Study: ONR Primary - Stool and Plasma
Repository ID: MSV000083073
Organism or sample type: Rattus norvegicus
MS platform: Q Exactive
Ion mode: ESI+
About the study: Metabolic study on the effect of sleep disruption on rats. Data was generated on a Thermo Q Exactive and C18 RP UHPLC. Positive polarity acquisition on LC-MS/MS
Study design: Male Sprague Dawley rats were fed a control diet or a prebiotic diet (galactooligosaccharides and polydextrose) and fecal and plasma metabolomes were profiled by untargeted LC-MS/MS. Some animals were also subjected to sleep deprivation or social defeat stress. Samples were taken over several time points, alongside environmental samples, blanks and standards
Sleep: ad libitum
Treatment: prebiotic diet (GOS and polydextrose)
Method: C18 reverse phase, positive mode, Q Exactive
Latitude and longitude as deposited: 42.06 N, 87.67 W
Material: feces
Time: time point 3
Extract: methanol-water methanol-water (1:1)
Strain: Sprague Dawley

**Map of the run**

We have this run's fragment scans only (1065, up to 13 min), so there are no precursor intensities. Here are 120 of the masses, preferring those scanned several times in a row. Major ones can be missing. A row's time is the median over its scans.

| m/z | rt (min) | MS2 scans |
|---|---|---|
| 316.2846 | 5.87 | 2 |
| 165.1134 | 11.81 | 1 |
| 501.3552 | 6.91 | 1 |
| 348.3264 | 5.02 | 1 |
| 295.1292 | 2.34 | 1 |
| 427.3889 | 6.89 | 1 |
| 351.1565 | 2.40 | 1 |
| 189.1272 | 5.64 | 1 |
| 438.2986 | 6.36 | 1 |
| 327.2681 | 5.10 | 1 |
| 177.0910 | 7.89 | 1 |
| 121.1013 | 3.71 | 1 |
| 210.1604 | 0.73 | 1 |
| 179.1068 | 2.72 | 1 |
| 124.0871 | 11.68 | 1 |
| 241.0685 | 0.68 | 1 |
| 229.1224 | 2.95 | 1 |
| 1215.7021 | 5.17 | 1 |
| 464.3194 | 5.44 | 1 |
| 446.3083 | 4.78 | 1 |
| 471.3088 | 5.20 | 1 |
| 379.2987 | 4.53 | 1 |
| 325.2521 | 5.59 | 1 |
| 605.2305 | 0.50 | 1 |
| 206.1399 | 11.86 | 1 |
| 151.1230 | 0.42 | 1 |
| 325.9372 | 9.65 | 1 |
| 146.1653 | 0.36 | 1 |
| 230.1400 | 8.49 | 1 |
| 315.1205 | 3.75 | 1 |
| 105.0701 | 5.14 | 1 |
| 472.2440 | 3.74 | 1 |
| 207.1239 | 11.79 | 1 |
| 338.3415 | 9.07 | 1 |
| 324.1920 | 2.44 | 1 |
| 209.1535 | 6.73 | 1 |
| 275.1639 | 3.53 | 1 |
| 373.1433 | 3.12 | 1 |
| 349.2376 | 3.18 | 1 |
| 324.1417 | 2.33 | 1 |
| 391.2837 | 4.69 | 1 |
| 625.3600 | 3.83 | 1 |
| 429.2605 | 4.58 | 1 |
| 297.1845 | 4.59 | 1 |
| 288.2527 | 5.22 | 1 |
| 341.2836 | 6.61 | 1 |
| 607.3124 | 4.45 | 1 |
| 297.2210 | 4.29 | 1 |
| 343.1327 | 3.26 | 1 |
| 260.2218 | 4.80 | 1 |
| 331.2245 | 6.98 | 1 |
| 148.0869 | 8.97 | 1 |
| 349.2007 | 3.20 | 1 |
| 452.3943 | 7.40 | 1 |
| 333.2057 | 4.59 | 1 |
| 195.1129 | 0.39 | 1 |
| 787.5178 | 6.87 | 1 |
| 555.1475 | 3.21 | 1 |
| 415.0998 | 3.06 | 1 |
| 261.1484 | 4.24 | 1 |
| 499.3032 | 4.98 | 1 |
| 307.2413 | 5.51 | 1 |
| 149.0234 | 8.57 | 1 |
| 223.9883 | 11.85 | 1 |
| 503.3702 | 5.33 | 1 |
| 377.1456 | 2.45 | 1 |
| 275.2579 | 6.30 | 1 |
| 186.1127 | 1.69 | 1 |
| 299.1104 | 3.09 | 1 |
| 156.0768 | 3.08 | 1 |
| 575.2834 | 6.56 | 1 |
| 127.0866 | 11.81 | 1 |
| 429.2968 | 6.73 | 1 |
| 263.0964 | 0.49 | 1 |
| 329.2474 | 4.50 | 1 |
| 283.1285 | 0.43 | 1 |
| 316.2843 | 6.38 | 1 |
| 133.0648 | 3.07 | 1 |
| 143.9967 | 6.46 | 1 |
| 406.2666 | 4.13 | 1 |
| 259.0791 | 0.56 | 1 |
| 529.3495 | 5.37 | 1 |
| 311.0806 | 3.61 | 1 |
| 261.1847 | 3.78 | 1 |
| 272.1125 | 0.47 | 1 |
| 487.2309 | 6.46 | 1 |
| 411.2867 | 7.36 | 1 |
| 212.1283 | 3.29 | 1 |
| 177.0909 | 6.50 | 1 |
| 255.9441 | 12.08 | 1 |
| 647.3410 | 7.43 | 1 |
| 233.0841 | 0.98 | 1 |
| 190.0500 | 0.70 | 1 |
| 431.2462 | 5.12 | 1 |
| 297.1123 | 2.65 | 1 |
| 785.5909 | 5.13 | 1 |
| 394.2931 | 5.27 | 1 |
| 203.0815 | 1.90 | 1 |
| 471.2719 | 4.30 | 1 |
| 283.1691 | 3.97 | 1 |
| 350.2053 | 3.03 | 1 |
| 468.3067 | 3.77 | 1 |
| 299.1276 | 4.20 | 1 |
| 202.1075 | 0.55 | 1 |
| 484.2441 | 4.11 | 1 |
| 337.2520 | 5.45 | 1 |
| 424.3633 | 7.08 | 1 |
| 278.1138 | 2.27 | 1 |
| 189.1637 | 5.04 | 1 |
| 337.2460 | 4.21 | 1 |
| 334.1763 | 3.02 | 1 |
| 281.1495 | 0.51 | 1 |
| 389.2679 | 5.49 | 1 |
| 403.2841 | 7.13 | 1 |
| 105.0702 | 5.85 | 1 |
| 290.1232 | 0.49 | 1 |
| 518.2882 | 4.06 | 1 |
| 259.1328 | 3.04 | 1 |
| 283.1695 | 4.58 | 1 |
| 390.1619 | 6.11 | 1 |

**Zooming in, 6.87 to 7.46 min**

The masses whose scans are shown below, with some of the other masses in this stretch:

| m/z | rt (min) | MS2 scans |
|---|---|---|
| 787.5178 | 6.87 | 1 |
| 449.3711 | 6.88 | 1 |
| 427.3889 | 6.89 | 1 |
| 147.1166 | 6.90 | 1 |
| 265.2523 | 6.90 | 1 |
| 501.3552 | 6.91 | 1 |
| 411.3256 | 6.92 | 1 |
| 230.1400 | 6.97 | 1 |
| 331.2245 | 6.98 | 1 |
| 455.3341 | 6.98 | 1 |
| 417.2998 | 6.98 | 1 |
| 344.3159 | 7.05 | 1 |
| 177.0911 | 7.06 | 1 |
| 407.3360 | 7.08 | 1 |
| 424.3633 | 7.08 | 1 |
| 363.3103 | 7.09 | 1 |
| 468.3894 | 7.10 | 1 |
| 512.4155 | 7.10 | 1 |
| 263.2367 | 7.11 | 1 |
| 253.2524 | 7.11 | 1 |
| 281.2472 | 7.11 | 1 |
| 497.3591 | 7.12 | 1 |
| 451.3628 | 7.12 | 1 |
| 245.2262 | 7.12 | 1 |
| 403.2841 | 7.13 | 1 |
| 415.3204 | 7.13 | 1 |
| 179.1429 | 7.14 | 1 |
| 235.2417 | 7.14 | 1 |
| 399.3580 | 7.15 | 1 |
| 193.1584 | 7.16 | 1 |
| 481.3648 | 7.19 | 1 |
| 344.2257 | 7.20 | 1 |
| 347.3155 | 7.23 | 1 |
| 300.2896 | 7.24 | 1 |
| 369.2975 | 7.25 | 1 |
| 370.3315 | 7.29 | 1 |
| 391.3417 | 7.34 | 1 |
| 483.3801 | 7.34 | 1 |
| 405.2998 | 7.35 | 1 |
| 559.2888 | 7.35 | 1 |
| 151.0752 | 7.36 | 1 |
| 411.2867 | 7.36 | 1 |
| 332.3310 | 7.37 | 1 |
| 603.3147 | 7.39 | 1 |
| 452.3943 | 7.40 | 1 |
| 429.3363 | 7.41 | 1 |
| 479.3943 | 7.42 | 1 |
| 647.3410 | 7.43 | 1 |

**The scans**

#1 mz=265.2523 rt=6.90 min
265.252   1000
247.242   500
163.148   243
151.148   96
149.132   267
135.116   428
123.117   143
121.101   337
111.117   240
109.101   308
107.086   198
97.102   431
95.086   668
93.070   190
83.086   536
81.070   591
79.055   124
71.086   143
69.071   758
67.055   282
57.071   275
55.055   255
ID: [M+H-H2O]+ of FA 18:1, C18H34O2; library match, given at the level the spectrum supports. The chain is known only by its carbons and double bonds.
Peak formulas, by exact mass: m/z 55.055 C4H7+ | m/z 57.071 C4H9+ | m/z 67.055 C5H7+ | m/z 69.071 C5H9+ | m/z 71.086 C5H11+ | m/z 79.055 C6H7+ | m/z 81.070 C6H9+ | m/z 83.086 C6H11+ | m/z 93.070 C7H9+ | m/z 95.086 C7H11+ | m/z 97.102 C7H13+ | m/z 107.086 C8H11+ | m/z 109.101 C8H13+ | m/z 111.117 C8H15+ | m/z 121.101 C9H13+ | m/z 123.117 C9H15+ | m/z 135.116 C10H15+ | m/z 149.132 C11H17+ | m/z 151.148 C11H19+ | m/z 163.148 C12H19+ | m/z 247.242 C18H31+ | m/z 265.252 precursor

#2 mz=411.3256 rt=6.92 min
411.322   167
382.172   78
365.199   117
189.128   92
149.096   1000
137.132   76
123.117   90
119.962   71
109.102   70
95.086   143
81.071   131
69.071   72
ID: Composition C28H43O2+; not identified further.
Chance of each structure for C28H42O2 [M+H]+: 0.17 CC(C)=CCCC(C)=CCCC(C)=CCC1(C)CCc2c(C)c(O)c(C)c(C)c2O1 | 0.12 beta-Tocotrienol, CC(C)=CCCC(C)=CCCC(C)=CCCC1(C)CCc2c(C)c(O)cc(C)c2O1 | 0.08 gamma-Tocotrienol, CC(C)=CCCC(C)=CCCC(C)=CCCC1(C)CCc2cc(O)c(C)c(C)c2O1 | 0.06 CC(C)=CCCC(C)=CCCC(C)=CCCC1CCc2c(C)c(O)c(C)c(C)c2O1 | 0.57 none of these
Peak formulas, by exact mass: m/z 69.071 C5H9+ | m/z 81.071 C6H9+ | m/z 95.086 C7H11+ | m/z 109.102 C8H13+ | m/z 123.117 C9H15+ | m/z 137.132 C10H17+ | m/z 149.096 C10H13O+ | m/z 189.128 C13H17O+ | m/z 411.322 precursor

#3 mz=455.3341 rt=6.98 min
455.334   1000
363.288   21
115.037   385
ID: Ion C24H48NaO6+, likely [M+Na]+ of C24H48O6; structure open. Likely class: Fatty Acyls.
Peak formulas, by exact mass: m/z 115.037 C3H8NaO3+ | m/z 363.288 C21H40NaO3+ | m/z 455.334 precursor

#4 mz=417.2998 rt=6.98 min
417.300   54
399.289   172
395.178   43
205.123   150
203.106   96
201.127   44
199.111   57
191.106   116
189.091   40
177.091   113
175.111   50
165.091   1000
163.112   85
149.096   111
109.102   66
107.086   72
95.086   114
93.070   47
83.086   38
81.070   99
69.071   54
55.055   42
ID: Composition C26H41O4+; not identified further. Likely class: Prenol lipids.
Peak formulas, by exact mass: m/z 55.055 C4H7+ | m/z 69.071 C5H9+ | m/z 81.070 C6H9+ | m/z 93.070 C7H9+ | m/z 95.086 C7H11+ | m/z 107.086 C8H11+ | m/z 109.102 C8H13+ | m/z 149.096 C10H13O+ | m/z 163.112 C11H15O+ | m/z 165.091 C10H13O2+ | m/z 175.111 C12H15O+ | m/z 177.091 C11H13O2+ | m/z 189.091 C12H13O2+ | m/z 191.106 C12H15O2+ | m/z 199.111 C14H15O+ | m/z 201.127 C14H17O+ | m/z 203.106 C13H15O2+ | m/z 205.123 C13H17O2+ | m/z 399.289 C26H39O3+ | m/z 417.300 precursor

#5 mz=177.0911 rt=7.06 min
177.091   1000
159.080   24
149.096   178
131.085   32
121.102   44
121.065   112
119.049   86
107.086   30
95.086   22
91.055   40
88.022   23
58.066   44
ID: Composition C11H13O2+; not identified further. Possibly formed in the source.
Peak formulas, by exact mass: m/z 91.055 C7H7+ | m/z 95.086 C7H11+ | m/z 107.086 C8H11+ | m/z 119.049 C8H7O+ | m/z 121.065 C8H9O+ | m/z 121.102 C9H13+ | m/z 131.085 C10H11+ | m/z 149.096 C10H13O+ | m/z 159.080 C11H11O+ | m/z 177.091 precursor

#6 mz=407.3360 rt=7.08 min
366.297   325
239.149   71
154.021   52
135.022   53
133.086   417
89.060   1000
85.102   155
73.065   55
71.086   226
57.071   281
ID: [M+H]+ of C22H46O6; a weak lead is Laureth-5, CCCCCCCCCCCCOCCOCCOCCOCCOCCO or something close to it. Likely class: Organooxygen compounds.
Peak formulas, by exact mass: m/z 57.071 C4H9+ | m/z 71.086 C5H11+ | m/z 73.065 C4H9O+ | m/z 85.102 C6H13+ | m/z 239.149 C10H23O6+

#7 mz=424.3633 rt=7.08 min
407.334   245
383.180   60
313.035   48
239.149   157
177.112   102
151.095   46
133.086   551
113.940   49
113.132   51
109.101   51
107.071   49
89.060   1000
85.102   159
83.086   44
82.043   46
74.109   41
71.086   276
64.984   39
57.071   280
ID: Appears at about the same time as scan 6, and the two masses fit one molecule, C22H46O6, as [M+H]+ there and [M+NH4]+ here. [M+NH4]+ of C22H46O6; a weak lead is Laureth-5, CCCCCCCCCCCCOCCOCCOCCOCCOCCO or something close to it. Likely class: Organooxygen compounds.
Peak formulas, by exact mass: m/z 57.071 C4H9+ | m/z 71.086 C5H11+ | m/z 83.086 C6H11+ | m/z 85.102 C6H13+ | m/z 107.071 C4H11O3+ | m/z 109.101 C8H13+ | m/z 113.132 C8H17+ | m/z 239.149 C10H23O6+

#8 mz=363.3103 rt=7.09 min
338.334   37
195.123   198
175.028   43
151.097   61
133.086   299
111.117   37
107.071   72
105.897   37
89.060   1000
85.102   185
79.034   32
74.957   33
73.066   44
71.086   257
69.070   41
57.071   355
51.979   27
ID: [M+H]+ of C20H42O5; a weak lead is 3,6,9,12-Tetraoxatetracosan-1-ol, CCCCCCCCCCCCOCCOCCOCCOCCO or something close to it. Likely class: Organooxygen compounds.
Peak formulas, by exact mass: m/z 57.071 C4H9+ | m/z 69.070 C5H9+ | m/z 71.086 C5H11+ | m/z 73.066 C4H9O+ | m/z 85.102 C6H13+ | m/z 107.071 C4H11O3+ | m/z 151.097 C6H15O4+ | m/z 195.123 C8H19O5+

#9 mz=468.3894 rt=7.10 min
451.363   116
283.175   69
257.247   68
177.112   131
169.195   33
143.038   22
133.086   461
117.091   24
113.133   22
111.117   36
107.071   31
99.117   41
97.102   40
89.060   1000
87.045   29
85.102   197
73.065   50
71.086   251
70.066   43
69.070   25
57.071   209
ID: [M+NH4]+ of C24H50O7; a weak lead is Hexaethylene glycol monododecyl ether, CCCCCCCCCCCCOCCOCCOCCOCCOCCOCCO or something close to it. Likely class: Organooxygen compounds.
Chance of each structure for C24H50O7 [M+NH4]+: 0.44 Hexaethylene glycol monododecyl ether, CCCCCCCCCCCCOCCOCCOCCOCCOCCOCCO | 0.56 none of these
Peak formulas, by exact mass: m/z 57.071 C4H9+ | m/z 71.086 C5H11+ | m/z 73.065 C4H9O+ | m/z 85.102 C6H13+ | m/z 97.102 C7H13+ | m/z 99.117 C7H15+ | m/z 257.247 C16H33O2+ | m/z 283.175 C12H27O7+ | m/z 451.363 C24H51O7+

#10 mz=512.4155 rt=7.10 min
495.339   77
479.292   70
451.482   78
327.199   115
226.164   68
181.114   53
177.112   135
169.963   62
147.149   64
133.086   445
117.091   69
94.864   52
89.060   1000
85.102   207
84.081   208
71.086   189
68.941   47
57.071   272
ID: Composition C26H58NO8+; not identified further. Likely class: Organooxygen compounds.
Peak formulas, by exact mass: m/z 57.071 C4H9+ | m/z 71.086 C5H11+ | m/z 85.102 C6H13+ | m/z 89.060 C4H9O2+ | m/z 117.091 C6H13O2+ | m/z 133.086 C6H13O3+ | m/z 177.112 C8H17O4+

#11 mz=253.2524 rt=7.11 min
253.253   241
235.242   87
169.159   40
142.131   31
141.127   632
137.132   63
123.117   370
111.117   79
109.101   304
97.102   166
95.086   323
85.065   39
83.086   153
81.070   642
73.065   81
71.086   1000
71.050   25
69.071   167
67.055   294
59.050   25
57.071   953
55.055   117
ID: Composition C17H33O+; not identified further. Likely class: Fatty Acyls.
Peak formulas, by exact mass: m/z 55.055 C4H7+ | m/z 57.071 C4H9+ | m/z 67.055 C5H7+ | m/z 69.071 C5H9+ | m/z 71.086 C5H11+ | m/z 73.065 C4H9O+ | m/z 81.070 C6H9+ | m/z 83.086 C6H11+ | m/z 95.086 C7H11+ | m/z 97.102 C7H13+ | m/z 109.101 C8H13+ | m/z 111.117 C8H15+ | m/z 123.117 C9H15+ | m/z 137.132 C10H17+ | m/z 141.127 C9H17O+ | m/z 169.159 C11H21O+ | m/z 235.242 C17H31+ | m/z 253.253 precursor

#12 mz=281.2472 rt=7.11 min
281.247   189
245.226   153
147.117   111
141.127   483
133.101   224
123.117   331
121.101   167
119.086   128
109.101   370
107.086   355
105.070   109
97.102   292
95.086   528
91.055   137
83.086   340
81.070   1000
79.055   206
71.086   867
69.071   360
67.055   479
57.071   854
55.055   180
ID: Composition C18H33O2+; not identified further. Likely class: Fatty Acyls.
Peak formulas, by exact mass: m/z 55.055 C4H7+ | m/z 57.071 C4H9+ | m/z 67.055 C5H7+ | m/z 69.071 C5H9+ | m/z 71.086 C5H11+ | m/z 79.055 C6H7+ | m/z 81.070 C6H9+ | m/z 83.086 C6H11+ | m/z 91.055 C7H7+ | m/z 95.086 C7H11+ | m/z 97.102 C7H13+ | m/z 105.070 C8H9+ | m/z 107.086 C8H11+ | m/z 109.101 C8H13+ | m/z 119.086 C9H11+ | m/z 121.101 C9H13+ | m/z 123.117 C9H15+ | m/z 133.101 C10H13+ | m/z 141.127 C9H17O+ | m/z 147.117 C11H15+ | m/z 245.226 C18H29+ | m/z 281.247 precursor

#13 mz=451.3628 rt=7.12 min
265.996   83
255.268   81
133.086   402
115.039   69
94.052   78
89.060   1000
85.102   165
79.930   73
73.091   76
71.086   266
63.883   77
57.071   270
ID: Appears at about the same time as scan 9, and together they fit one molecule, C24H50O7, as [M+NH4]+ there and [M+H]+ here. That would make the ion C24H51O7+.
Peak formulas, by exact mass: m/z 57.071 C4H9+ | m/z 71.086 C5H11+ | m/z 85.102 C6H13+ | m/z 115.039 C5H7O3+ | m/z 255.268 C17H35O+

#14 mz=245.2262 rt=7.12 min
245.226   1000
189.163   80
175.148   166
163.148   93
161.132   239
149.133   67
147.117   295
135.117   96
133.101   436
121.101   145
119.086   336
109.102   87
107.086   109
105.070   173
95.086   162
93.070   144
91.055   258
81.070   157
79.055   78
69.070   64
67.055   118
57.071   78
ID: Composition C18H29+; not identified further.
Peak formulas, by exact mass: m/z 57.071 C4H9+ | m/z 67.055 C5H7+ | m/z 69.070 C5H9+ | m/z 79.055 C6H7+ | m/z 81.070 C6H9+ | m/z 91.055 C7H7+ | m/z 93.070 C7H9+ | m/z 95.086 C7H11+ | m/z 105.070 C8H9+ | m/z 107.086 C8H11+ | m/z 109.102 C8H13+ | m/z 119.086 C9H11+ | m/z 121.101 C9H13+ | m/z 133.101 C10H13+ | m/z 135.117 C10H15+ | m/z 147.117 C11H15+ | m/z 149.133 C11H17+ | m/z 161.132 C12H17+ | m/z 163.148 C12H19+ | m/z 175.148 C13H19+ | m/z 189.163 C14H21+ | m/z 245.226 precursor

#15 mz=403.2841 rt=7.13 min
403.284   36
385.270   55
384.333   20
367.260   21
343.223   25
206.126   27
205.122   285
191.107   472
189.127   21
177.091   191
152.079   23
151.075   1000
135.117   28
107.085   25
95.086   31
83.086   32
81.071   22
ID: Composition C25H39O4+; not identified further.
Peak formulas, by exact mass: m/z 151.075 C9H11O2+ | m/z 177.091 C11H13O2+ | m/z 191.107 C12H15O2+ | m/z 205.122 C13H17O2+ | m/z 403.284 precursor

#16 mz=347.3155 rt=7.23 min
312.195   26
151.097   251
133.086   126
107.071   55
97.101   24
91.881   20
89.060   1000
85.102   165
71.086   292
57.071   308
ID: [M+H]+ of C20H42O4; a weak lead is 2-[2-(2-tetradecoxyethoxy)ethoxy]ethanol, CCCCCCCCCCCCCCOCCOCCOCCO or something close to it. Likely class: Organooxygen compounds.
Chance of each structure for C20H42O4 [M+H]+: 0.41 2-[2-(2-tetradecoxyethoxy)ethoxy]ethanol, CCCCCCCCCCCCCCOCCOCCOCCO | 0.59 none of these
Peak formulas, by exact mass: m/z 57.071 C4H9+ | m/z 71.086 C5H11+ | m/z 85.102 C6H13+ | m/z 107.071 C4H11O3+ | m/z 151.097 C6H15O4+

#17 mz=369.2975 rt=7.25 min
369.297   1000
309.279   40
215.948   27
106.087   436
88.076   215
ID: Appears at about the same time as scan 16, and together they fit one molecule, C20H42O4, as [M+H]+ there and [M+Na]+ here. The ion is then C20H42NaO4+.

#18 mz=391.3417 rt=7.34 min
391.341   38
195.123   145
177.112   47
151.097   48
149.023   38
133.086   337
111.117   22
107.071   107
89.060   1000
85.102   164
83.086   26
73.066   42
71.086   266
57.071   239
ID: [M+H]+ of C22H46O5; a weak lead is 2-[2-[2-(2-tetradecoxyethoxy)ethoxy]ethoxy]ethanol, CCCCCCCCCCCCCCOCCOCCOCCOCCO or something close to it. Likely class: Organooxygen compounds.
Chance of each structure for C22H46O5 [M+H]+: 0.43 2-[2-[2-(2-tetradecoxyethoxy)ethoxy]ethoxy]ethanol, CCCCCCCCCCCCCCOCCOCCOCCOCCO | 0.57 none of these
Peak formulas, by exact mass: m/z 57.071 C4H9+ | m/z 71.086 C5H11+ | m/z 73.066 C4H9O+ | m/z 85.102 C6H13+ | m/z 107.071 C4H11O3+ | m/z 151.097 C6H15O4+ | m/z 195.123 C8H19O5+ | m/z 391.341 precursor

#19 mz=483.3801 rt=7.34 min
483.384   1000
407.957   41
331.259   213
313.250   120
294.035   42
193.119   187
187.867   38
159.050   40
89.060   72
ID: Small ions: 89.060 C4H9O2+. Possible markers: 89.060 (polyethylene glycol unit). Candidate ion formulas, none certain: C27H51N2O5+ 0.19. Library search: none.

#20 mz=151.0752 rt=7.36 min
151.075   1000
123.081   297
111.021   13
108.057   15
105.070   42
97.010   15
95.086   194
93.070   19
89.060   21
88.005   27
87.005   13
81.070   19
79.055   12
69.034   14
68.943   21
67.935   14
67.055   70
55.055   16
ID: Composition C9H11O2+; not identified further.
Peak formulas, by exact mass: m/z 55.055 C4H7+ | m/z 67.055 C5H7+ | m/z 69.034 C4H5O+ | m/z 79.055 C6H7+ | m/z 81.070 C6H9+ | m/z 93.070 C7H9+ | m/z 95.086 C7H11+ | m/z 105.070 C8H9+ | m/z 123.081 C8H11O+ | m/z 151.075 precursor

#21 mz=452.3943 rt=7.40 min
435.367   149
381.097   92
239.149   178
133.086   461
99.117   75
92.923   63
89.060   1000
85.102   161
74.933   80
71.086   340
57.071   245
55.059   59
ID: [M+NH4]+ of C24H50O6; a weak lead is CCCCCCCCCCCCCCOCCOCCOCCOCCOCCO or something close to it. Likely class: Organooxygen compounds.
Chance of each structure for C24H50O6 [M+NH4]+: 0.44 CCCCCCCCCCCCCCOCCOCCOCCOCCOCCO | 0.56 none of these
Peak formulas, by exact mass: m/z 57.071 C4H9+ | m/z 71.086 C5H11+ | m/z 85.102 C6H13+ | m/z 99.117 C7H15+ | m/z 239.149 C10H23O6+ | m/z 435.367 C24H51O6+

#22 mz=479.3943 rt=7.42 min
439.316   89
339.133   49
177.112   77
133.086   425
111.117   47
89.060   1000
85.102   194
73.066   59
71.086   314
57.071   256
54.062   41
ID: [M+H]+ of C26H54O7; a weak lead is 3,6,9,12,15,18-Hexaoxadotriacontan-1-ol, CCCCCCCCCCCCCCOCCOCCOCCOCCOCCOCCO or something close to it. Likely class: Organooxygen compounds.
Peak formulas, by exact mass: m/z 57.071 C4H9+ | m/z 71.086 C5H11+ | m/z 73.066 C4H9O+ | m/z 85.102 C6H13+ | m/z 111.117 C8H15+

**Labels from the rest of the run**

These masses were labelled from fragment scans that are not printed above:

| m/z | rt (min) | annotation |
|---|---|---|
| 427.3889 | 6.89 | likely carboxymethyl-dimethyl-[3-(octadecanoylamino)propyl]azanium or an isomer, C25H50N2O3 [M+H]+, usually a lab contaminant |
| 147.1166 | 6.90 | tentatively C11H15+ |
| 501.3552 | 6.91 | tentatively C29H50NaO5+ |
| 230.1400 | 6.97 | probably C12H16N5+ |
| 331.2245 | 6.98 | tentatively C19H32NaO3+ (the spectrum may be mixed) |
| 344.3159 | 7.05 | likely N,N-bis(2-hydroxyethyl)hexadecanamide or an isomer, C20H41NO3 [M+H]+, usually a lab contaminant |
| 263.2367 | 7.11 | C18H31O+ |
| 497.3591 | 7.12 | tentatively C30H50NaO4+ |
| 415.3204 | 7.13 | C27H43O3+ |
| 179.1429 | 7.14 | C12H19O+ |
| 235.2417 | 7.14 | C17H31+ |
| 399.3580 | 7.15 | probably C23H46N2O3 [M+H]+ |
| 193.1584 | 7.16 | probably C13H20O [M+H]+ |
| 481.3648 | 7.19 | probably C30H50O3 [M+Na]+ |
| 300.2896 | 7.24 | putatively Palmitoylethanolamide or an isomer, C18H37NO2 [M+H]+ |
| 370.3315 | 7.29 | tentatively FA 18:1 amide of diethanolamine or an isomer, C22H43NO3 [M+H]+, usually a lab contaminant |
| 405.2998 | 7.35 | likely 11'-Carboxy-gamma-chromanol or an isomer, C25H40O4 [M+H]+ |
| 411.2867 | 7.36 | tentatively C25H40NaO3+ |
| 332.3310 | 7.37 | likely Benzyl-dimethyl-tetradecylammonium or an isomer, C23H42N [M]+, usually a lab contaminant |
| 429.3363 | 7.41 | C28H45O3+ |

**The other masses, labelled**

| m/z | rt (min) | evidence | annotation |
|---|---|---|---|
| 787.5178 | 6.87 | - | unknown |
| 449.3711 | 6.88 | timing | probably [M+Na]+ of the molecule that gives 427.3889 (C25H50N2O3), usually a lab contaminant |
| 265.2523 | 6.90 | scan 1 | putatively FA 18:1, C18H34O2 [M+H-H2O]+ |
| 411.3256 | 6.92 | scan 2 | C28H43O2+ |
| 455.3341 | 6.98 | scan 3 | probably C24H48O6 [M+Na]+ |
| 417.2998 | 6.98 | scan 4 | C26H41O4+ |
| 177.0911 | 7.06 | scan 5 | C11H13O2+ |
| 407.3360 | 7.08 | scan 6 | tentatively Laureth-5 or an isomer, C22H46O6 [M+H]+, usually a lab contaminant |
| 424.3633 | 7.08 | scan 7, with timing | probably [M+NH4]+ of the molecule that gives 407.3360 (tentatively Laureth-5 or an isomer), usually a lab contaminant |
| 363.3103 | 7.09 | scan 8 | tentatively 3,6,9,12-Tetraoxatetracosan-1-ol or an isomer, C20H42O5 [M+H]+, usually a lab contaminant |
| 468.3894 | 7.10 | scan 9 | tentatively Hexaethylene glycol monododecyl ether or an isomer, C24H50O7 [M+NH4]+, usually a lab contaminant |
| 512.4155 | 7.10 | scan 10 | C26H58NO8+ |
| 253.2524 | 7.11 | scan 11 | C17H33O+ |
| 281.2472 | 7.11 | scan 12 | C18H33O2+ |
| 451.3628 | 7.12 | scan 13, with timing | probably [M+H]+ of the molecule that gives 468.3894 (tentatively Hexaethylene glycol monododecyl ether or an isomer), usually a lab contaminant |
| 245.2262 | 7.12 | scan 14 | C18H29+ |
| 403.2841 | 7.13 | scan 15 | C25H39O4+ |
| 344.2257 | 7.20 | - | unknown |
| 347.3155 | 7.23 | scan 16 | tentatively 2-[2-(2-tetradecoxyethoxy)ethoxy]ethanol or an isomer, C20H42O4 [M+H]+, usually a lab contaminant |
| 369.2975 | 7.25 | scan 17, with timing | probably [M+Na]+ of the molecule that gives 347.3155 (tentatively 2-[2-(2-tetradecoxyethoxy)ethoxy]ethanol or an isomer), usually a lab contaminant |
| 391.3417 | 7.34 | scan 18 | tentatively 2-[2-[2-(2-tetradecoxyethoxy)ethoxy]ethoxy]ethanol or an isomer, C22H46O5 [M+H]+, usually a lab contaminant |
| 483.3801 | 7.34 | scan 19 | unknown |
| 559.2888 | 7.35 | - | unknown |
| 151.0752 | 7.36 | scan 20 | C9H11O2+ |
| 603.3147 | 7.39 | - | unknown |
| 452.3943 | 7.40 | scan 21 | tentatively CCCCCCCCCCCCCCOCCOCCOCCOCCOCCO or an isomer, C24H50O6 [M+NH4]+, usually a lab contaminant |
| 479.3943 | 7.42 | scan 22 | tentatively 3,6,9,12,15,18-Hexaoxadotriacontan-1-ol or an isomer, C26H54O7 [M+H]+, usually a lab contaminant |
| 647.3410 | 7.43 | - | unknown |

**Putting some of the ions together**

- At 6.89 min, 2 masses probably come from one molecule, likely carboxymethyl-dimethyl-[3-(octadecanoylamino)propyl]azanium or an isomer (C25H50N2O3), usually a lab contaminant: 427.3889 [M+H]+ and 449.3711 [M+Na]+.
- At 7.08 min, 2 masses probably come from one molecule, tentatively Laureth-5 or an isomer (C22H46O6), usually a lab contaminant: 407.3360 [M+H]+ and 424.3633 [M+NH4]+.
- At 7.10 min, 2 masses probably come from one molecule, tentatively Hexaethylene glycol monododecyl ether or an isomer (C24H50O7), usually a lab contaminant: 468.3894 [M+NH4]+ and 451.3628 [M+H]+.
- At 7.23 min, 2 masses probably come from one molecule, tentatively 2-[2-(2-tetradecoxyethoxy)ethoxy]ethanol or an isomer (C20H42O4), usually a lab contaminant: 347.3155 [M+H]+ and 369.2975 [M+Na]+.